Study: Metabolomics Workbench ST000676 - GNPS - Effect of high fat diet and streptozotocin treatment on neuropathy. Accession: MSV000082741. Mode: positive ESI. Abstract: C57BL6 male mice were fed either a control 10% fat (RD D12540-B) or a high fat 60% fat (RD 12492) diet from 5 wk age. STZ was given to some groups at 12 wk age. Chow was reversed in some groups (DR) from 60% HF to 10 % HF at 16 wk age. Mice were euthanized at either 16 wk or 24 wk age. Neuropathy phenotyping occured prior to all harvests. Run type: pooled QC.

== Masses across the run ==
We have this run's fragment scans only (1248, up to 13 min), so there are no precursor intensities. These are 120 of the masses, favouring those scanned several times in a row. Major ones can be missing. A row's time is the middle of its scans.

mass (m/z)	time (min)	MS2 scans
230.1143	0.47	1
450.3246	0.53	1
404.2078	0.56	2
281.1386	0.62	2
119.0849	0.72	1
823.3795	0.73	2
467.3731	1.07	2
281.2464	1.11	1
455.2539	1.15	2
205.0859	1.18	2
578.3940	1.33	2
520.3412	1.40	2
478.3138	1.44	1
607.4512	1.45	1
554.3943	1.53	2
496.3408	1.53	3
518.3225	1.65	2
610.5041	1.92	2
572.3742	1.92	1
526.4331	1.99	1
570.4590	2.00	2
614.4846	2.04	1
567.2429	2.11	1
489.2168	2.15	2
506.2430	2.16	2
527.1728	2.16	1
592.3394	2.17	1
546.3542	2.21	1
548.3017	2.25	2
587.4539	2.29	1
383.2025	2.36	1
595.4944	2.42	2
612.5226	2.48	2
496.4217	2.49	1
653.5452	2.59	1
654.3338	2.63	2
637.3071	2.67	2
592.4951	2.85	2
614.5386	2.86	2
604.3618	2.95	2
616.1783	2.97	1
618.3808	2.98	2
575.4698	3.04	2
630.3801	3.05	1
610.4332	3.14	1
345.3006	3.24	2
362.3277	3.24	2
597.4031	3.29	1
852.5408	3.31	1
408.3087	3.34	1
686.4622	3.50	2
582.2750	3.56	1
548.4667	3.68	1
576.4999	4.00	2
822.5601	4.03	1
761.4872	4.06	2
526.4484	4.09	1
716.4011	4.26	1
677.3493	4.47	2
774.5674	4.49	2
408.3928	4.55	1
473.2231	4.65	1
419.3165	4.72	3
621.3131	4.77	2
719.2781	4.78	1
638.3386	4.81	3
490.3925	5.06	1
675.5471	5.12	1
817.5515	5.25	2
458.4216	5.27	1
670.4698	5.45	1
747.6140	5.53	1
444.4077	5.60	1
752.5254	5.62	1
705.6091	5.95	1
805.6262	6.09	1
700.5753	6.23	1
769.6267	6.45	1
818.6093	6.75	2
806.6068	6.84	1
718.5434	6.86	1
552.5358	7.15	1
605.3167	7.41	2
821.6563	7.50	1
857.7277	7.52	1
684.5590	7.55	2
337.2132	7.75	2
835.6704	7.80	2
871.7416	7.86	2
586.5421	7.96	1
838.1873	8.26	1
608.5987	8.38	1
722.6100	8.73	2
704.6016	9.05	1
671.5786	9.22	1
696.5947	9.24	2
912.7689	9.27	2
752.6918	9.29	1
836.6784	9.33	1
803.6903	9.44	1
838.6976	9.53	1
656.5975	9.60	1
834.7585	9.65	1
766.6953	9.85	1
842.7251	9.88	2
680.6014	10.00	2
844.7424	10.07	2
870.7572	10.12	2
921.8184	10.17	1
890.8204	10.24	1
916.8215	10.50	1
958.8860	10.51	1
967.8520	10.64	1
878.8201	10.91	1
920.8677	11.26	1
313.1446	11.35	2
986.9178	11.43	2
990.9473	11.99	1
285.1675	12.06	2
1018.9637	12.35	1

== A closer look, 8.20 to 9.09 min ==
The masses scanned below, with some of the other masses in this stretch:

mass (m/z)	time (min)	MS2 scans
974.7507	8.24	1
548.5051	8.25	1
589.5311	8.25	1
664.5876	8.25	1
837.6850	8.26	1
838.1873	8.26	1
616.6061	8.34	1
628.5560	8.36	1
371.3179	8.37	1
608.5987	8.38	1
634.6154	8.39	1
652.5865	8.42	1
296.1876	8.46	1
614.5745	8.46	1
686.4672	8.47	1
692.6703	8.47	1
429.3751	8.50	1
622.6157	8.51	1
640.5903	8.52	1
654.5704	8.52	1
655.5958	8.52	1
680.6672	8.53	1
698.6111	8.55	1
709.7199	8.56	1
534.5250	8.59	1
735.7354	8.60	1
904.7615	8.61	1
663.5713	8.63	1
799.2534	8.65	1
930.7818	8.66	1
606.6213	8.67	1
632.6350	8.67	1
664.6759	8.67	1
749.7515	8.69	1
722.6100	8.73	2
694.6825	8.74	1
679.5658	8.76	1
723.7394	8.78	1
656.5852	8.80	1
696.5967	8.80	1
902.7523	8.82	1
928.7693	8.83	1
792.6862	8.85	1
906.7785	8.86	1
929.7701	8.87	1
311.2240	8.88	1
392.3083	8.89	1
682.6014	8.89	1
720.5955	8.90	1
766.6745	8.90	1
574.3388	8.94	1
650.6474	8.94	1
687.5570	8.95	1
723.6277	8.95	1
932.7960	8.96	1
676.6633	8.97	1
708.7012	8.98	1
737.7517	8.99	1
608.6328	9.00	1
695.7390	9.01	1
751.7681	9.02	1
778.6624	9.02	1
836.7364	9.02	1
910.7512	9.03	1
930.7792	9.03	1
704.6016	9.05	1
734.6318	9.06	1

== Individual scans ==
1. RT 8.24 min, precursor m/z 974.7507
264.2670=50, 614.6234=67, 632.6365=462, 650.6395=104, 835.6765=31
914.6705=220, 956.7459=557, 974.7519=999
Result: Ion C54H104NO13+, likely [M+H]+ of C54H103NO13; structure open. Estimated probability 0.98.
Fragment ions:
- 974.7519 C54H104NO13+ (precursor)
- 956.7459 C54H102NO12+ (loss of H2O)
- 914.6705 C51H94O13+•
- 650.6395 C42H84NO3+
- 632.6365 C42H82NO2+
- 614.6234 C42H80NO+
- 264.2670 C18H34N+

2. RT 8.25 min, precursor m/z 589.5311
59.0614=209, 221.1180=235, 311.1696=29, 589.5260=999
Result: Ion formula C37H69N2O3+; adduct and structure open. Another ion of the same compound would help confirm this. Estimated probability 0.91.
Fragment ions:
- 589.5260 C37H69N2O3+ (precursor)
- 221.1180 C13H17O3+
- 59.0614 C2H7N2+

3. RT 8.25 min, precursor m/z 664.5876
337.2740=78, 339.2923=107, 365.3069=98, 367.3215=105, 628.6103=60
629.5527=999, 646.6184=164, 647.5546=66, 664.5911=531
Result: Ion C41H78NO5+, likely [M+NH4]+ of C41H74O5; structure open. Estimated probability 0.97.
Fragment ions:
- 664.5911 C41H78NO5+ (precursor)
- 629.5527 C41H73O4+ (loss of H2O + NH3)
- 367.3215 C23H43O3+
- 339.2923 C24H37N+•
- 337.2740 C21H37O3+

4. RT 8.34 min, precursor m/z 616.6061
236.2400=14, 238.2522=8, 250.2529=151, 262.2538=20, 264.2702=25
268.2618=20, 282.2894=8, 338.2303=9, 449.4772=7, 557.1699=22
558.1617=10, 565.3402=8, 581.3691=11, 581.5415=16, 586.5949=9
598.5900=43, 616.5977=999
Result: Ion C41H78NO2+, likely [M+H-H2O]+ of C41H79NO3; structure open. Estimated probability 0.96. Class: Sphingolipids.
Fragment ions:
- 616.5977 C41H78NO2+ (precursor)
- 598.5900 C41H76NO+ (loss of H2O)
- 586.5949 C40H76NO+ (loss of CH2O)
- 268.2618 C17H34NO+
- 264.2702 C18H34N+
- 262.2538 C18H32N+
- 250.2529 C17H32N+
- 238.2522 C16H32N+

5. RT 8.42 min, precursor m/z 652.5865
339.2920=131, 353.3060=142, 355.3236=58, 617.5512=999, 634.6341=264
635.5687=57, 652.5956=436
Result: Ion C40H78NO5+, likely [M+NH4]+ of C40H74O5; structure open. Estimated probability 0.98. Class: Glycerolipids.
Fragment ions:
- 617.5512 C40H73O4+ (loss of H2O + NH3)
- 353.3060 C22H41O3+
- 339.2920 C24H37N+•

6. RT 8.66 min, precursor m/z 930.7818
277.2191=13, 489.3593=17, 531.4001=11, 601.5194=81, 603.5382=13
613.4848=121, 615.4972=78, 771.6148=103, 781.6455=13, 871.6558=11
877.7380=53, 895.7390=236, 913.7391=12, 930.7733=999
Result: Ion formula C57H104NO8+; adduct and structure open. Estimated probability 0.94.
Fragment ions:
- 930.7733 C57H104NO8+ (precursor)
- 895.7390 C57H99O7+ (loss of H2O + NH3)
- 877.7380 C53H99NO8+•
- 771.6148 C48H83O7+ (loss of C9H21NO)
- 615.4972 C39H67O5+
- 613.4848 C39H65O5+
- 603.5382 C39H71O4+
- 601.5194 C39H69O4+
- 531.4001 C33H55O5+

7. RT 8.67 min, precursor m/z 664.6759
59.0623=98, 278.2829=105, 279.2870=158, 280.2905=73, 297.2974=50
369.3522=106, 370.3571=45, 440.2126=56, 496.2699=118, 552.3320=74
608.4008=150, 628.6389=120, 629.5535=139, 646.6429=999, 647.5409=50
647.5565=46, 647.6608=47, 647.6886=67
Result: Formula candidates: C47H86N+, score 0.11. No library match.

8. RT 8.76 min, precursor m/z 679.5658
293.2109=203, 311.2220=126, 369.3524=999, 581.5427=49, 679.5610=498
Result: Ion formula C45H75O4+; adduct and structure open. Estimated probability 0.98.
Fragment ions:
- 679.5610 C45H75O4+ (precursor)
- 369.3524 C27H45+
- 311.2220 C18H31O4+
- 293.2109 C18H29O3+

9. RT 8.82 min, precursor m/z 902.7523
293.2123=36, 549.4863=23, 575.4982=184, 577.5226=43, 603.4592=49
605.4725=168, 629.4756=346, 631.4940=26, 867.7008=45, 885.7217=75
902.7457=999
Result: Tentative composition C55H100NO8+.
Fragment ions:
- 902.7457 C55H100NO8+ (precursor)
- 885.7217 C55H97O8+ (loss of NH3)
- 867.7008 C55H95O7+ (loss of H2O + NH3)
- 631.4940 C39H67O6+
- 629.4756 C39H65O6+
- 605.4725 C37H65O6+
- 603.4592 C37H63O6+
- 575.4982 C37H67O4+
- 549.4863 C35H65O4+
- 293.2123 C18H29O3+

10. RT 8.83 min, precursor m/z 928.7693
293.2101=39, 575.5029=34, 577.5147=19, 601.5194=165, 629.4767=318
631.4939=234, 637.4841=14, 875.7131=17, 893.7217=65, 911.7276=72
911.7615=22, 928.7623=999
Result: Ion C57H102NO8+, likely [M+NH4]+ of C57H98O8; structure open. Estimated probability 0.94.
Fragment ions:
- 928.7623 C57H102NO8+ (precursor)
- 911.7276 C57H99O8+ (loss of NH3)
- 893.7217 C57H97O7+ (loss of H2O + NH3)
- 875.7131 C57H95O6+ (loss of 2 H2O + NH3)
- 631.4939 C39H67O6+
- 629.4767 C39H65O6+
- 601.5194 C39H69O4+
- 577.5147 C37H69O4+
- 575.5029 C37H67O4+
- 293.2101 C18H29O3+

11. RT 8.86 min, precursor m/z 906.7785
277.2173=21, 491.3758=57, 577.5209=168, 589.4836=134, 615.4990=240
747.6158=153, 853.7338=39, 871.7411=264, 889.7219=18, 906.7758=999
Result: Ion formula C55H104NO8+; adduct and structure open. Estimated probability 0.99.
Fragment ions:
- 906.7758 C55H104NO8+ (precursor)
- 871.7411 C55H99O7+ (loss of H2O + NH3)
- 747.6158 C46H83O7+ (loss of C9H21NO)
- 589.4836 C37H65O5+
- 577.5209 C37H69O4+
- 277.2173 C18H29O2+

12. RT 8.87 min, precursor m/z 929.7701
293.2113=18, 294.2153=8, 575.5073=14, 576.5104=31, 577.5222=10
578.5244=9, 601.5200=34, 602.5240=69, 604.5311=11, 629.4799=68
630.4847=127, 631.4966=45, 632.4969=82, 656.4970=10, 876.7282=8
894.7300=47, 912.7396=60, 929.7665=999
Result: Tentative composition C57H102NO8+.

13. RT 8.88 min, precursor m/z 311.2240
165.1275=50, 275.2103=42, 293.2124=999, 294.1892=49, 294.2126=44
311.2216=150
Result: Ion C18H31O4+, likely [M+H]+ of C18H30O4; structure open. A better scan would help confirm this. Estimated probability 0.85.
Fragment ions:
- 311.2216 C18H31O4+ (precursor)
- 293.2124 C18H29O3+ (loss of H2O)
- 165.1275 C11H17O+ (loss of C7H14O3)

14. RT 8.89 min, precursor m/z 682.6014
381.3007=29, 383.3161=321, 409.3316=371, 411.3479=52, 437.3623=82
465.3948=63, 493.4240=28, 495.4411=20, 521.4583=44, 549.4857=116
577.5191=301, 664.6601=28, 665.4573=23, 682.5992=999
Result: Lipid: TG 38:1 (C41H76O6, [M+NH4]+). Only the total of carbons and double bonds is known.
Fragment ions:
- 682.5992 C41H80NO6+ (precursor)
- 577.5191 C37H69O4+ (loss of C4H11NO2)
- 549.4857 C35H65O4+ (loss of C6H15NO2)
- 521.4583 C33H61O4+ (loss of C8H19NO2)
- 495.4411 C31H59O4+ (loss of C10H21NO2)
- 493.4240 C31H57O4+ (loss of C10H23NO2)
- 465.3948 C29H53O4+
- 437.3623 C27H49O4+
- 411.3479 C25H47O4+
- 409.3316 C25H45O4+
- 383.3161 C23H43O4+
- 381.3007 C23H41O4+

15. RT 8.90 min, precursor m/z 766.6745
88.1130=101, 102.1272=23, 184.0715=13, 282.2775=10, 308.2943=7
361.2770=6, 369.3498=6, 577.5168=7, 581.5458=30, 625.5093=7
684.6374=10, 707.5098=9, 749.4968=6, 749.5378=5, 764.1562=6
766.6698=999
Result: By mass alone: 102.1272 C6H16N+, 88.1130 C5H14N+. No formula scored well. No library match.

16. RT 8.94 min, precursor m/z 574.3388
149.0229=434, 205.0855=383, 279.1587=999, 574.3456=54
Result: Tentative composition C32H48NO8+. Another ion of the same compound would help confirm this. Estimated probability 0.59.
Fragment ions:
- 279.1587 C16H23O4+
- 205.0855 C12H13O3+
- 149.0229 C8H5O3+

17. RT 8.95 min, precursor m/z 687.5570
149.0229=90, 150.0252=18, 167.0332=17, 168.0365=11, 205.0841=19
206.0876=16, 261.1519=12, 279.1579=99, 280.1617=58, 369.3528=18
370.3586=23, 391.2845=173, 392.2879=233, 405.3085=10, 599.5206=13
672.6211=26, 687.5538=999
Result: Elutes with scan 14, and together they fit one molecule, C41H76O6, as [M+NH4]+ there and [M+Na]+ here. That would make the ion C41H76NaO6+.
Fragment ions:
- 687.5538 C41H76NaO6+ (precursor)
- 599.5206 C36H71O6+ (loss of C5H5Na)
- 369.3528 C27H45+
- 167.0332 C8H7O4+
- 149.0229 C8H5O3+

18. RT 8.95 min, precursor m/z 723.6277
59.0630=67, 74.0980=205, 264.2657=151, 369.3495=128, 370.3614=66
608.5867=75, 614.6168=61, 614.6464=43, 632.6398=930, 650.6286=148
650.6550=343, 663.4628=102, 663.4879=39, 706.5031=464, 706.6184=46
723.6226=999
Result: Ion formula C43H83N2O6+; adduct and structure open. Another ion of the same compound would help confirm this.

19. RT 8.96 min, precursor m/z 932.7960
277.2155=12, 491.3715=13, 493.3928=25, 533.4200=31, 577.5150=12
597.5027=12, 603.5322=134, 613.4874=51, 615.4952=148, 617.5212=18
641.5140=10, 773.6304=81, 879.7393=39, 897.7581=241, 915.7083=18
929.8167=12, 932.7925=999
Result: Ion formula C57H106NO8+; adduct and structure open. Estimated probability 1.00. Class: Glycerolipids.
Fragment ions:
- 932.7925 C57H106NO8+ (precursor)
- 897.7581 C57H101O7+ (loss of H2O + NH3)
- 879.7393 C57H99O6+ (loss of 2 H2O + NH3)
- 773.6304 C48H85O7+ (loss of C9H21NO)
- 615.4952 C39H67O5+
- 603.5322 C39H71O4+
- 577.5150 C37H69O4+
- 533.4200 C33H57O5+
- 493.3928 C33H51NO2+•
- 491.3715 C30H51O5+
- 277.2155 C18H29O2+

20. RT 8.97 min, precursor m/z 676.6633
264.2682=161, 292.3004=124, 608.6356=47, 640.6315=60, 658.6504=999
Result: A weak lead: Cer 44:2;O2, C44H85NO3, [M+H]+. Estimated probability 0.57.
Fragment ions:
- 658.6504 C44H84NO2+ (loss of H2O)
- 608.6356 C40H82NO2+ (loss of C4H4O)
- 292.3004 C20H38N+
- 264.2682 C18H34N+

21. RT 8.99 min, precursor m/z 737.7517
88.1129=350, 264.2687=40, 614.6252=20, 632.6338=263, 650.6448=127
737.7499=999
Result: By mass alone: 88.1129 C5H14N+. Formula candidates: C47H97N2O3+, score 0.33. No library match.

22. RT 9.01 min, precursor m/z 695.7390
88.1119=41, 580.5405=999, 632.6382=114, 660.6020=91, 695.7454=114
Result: Likely inorganic or metal-containing ion. Estimated probability 0.80.

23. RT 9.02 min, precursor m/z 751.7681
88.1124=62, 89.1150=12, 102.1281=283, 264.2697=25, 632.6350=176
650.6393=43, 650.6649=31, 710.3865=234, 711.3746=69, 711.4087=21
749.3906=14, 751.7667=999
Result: By mass alone: 102.1281 C6H16N+, 88.1124 C5H14N+. No formula scored well. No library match.

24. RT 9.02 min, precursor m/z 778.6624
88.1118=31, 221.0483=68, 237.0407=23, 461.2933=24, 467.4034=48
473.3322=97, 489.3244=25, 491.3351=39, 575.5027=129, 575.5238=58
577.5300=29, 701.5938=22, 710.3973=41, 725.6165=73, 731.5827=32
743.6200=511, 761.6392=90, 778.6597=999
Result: Mass differences fit H2O + NH3 to 743.6200. By mass alone: 88.1118 C5H14N+. No formula scored well. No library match.

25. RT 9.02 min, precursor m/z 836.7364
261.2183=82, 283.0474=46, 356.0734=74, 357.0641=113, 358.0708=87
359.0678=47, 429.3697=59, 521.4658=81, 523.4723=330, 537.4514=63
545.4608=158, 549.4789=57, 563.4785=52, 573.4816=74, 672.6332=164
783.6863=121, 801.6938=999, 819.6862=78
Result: Tentative composition C51H98NO7+.
Fragment ions:
- 801.6938 C51H93O6+ (loss of H2O + NH3)
- 783.6863 C51H91O5+ (loss of 2 H2O + NH3)
- 672.6332 C44H82NO3+ (loss of C7H16O4)
- 537.4514 C33H61O5+
- 523.4723 C33H63O4+
- 429.3697 C29H49O2+

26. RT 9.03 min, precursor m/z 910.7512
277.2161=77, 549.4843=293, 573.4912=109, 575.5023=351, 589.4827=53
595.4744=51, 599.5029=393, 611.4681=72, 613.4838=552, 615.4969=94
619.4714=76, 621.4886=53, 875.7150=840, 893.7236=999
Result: Ion C57H100NO7+, likely [M+NH4]+ of C57H96O7; structure open. Estimated probability 0.95.
Fragment ions:
- 893.7236 C57H97O7+ (loss of NH3)
- 875.7150 C57H95O6+ (loss of H2O + NH3)
- 621.4886 C41H65O4+
- 615.4969 C39H67O5+
- 613.4838 C39H65O5+
- 611.4681 C39H63O5+
- 599.5029 C39H67O4+
- 595.4744 C39H63O4+
- 589.4827 C37H65O5+
- 575.5023 C37H67O4+
- 549.4843 C35H65O4+
- 277.2161 C18H29O2+

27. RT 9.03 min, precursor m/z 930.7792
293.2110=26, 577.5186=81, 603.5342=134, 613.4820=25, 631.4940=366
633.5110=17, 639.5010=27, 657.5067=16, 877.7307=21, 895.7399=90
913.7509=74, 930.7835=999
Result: [M+NH4]+ of C57H100O8. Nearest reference: TG 54:5;O2; the fit is partial. Sum composition; the individual chains are not resolved.
Fragment ions:
- 930.7835 C57H104NO8+ (precursor)
- 913.7509 C57H101O8+ (loss of NH3)
- 631.4940 C39H67O6+
- 603.5342 C39H71O4+
- 293.2110 C18H29O3+

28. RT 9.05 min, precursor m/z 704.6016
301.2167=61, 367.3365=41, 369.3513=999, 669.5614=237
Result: [M+NH4]+ of CE 20:5;O, C47H74O3. Estimated probability 0.94.
Fragment ions:
- 669.5614 C47H73O2+ (loss of H2O + NH3)
- 369.3513 C27H45+
- 367.3365 C27H43+
- 301.2167 C20H29O2+

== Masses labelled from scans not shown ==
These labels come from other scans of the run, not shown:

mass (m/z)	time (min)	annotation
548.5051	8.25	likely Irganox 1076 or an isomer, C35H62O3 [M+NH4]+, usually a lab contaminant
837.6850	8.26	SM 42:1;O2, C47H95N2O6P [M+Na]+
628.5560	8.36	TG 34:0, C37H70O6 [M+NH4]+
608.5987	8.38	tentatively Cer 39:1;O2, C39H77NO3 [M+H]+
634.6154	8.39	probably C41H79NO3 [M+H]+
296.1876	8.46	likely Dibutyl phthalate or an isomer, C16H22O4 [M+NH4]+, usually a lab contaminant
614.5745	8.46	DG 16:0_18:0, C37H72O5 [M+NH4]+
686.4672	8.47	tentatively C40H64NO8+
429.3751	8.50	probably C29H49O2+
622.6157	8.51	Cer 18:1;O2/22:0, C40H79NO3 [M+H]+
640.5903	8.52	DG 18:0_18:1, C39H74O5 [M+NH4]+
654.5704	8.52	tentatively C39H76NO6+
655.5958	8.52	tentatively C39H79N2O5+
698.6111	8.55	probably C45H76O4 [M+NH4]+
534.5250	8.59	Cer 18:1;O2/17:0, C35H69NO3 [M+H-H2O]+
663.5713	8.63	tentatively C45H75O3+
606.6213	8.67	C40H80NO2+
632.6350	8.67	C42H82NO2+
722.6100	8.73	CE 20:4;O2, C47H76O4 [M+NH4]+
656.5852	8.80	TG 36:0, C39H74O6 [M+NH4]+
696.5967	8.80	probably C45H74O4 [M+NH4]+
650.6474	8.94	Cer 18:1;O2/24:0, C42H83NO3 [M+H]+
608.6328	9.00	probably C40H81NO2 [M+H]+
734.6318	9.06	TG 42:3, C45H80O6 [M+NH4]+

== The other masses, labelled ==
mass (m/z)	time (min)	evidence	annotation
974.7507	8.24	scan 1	probably C54H103NO13 [M+H]+
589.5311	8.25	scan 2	probably C37H69N2O3+
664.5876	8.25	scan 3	probably C41H74O5 [M+NH4]+
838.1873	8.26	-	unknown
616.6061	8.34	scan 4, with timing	probably [M+H-H2O]+ of the molecule that gives 634.6154 (C41H79NO3)
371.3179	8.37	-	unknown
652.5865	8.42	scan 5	probably C40H74O5 [M+NH4]+
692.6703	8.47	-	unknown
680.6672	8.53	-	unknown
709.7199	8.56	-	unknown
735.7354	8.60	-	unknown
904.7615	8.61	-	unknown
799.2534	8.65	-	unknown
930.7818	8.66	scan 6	C57H104NO8+
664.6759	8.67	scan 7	unknown
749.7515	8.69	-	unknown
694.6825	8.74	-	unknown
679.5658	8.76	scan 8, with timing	probably [M+H]+ of the molecule that gives 696.5967 (C45H74O4)
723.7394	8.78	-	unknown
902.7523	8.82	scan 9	tentatively C55H100NO8+
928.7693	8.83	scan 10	probably C57H98O8 [M+NH4]+
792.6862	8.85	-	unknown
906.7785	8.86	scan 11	C55H104NO8+
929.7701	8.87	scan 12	perhaps an isotope peak of C57H102NO8+
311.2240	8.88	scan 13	probably C18H30O4 [M+H]+
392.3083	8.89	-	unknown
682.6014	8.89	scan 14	TG 38:1, C41H76O6 [M+NH4]+
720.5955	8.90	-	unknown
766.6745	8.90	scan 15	unknown
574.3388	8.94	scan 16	tentatively C32H48NO8+
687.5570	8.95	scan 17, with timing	probably [M+Na]+ of the molecule that gives 682.6014 (TG 38:1)
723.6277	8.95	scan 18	probably C43H83N2O6+
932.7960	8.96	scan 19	C57H106NO8+
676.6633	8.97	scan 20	tentatively Cer 44:2;O2, C44H85NO3 [M+H]+
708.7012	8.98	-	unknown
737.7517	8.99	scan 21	unknown
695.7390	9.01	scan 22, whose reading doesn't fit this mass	unknown
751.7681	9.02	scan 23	unknown
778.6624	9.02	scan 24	unknown
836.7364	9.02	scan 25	tentatively C51H98NO7+
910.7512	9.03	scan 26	probably C57H96O7 [M+NH4]+
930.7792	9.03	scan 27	tentatively TG 54:5;O2 or an isomer, C57H100O8 [M+NH4]+
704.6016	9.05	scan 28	CE 20:5;O, C47H74O3 [M+NH4]+

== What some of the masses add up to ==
- At 8.39 min, 2 masses probably come from one molecule, C41H79NO3: 634.6154 [M+H]+ and 616.6061 [M+H-H2O]+.
- At 8.80 min, 2 masses probably come from one molecule, C45H74O4: 696.5967 [M+NH4]+ and 679.5658 [M+H]+.
- At 8.89 min, 2 masses probably come from one molecule, TG 38:1 (C41H76O6): 682.6014 [M+NH4]+ and 687.5570 [M+Na]+.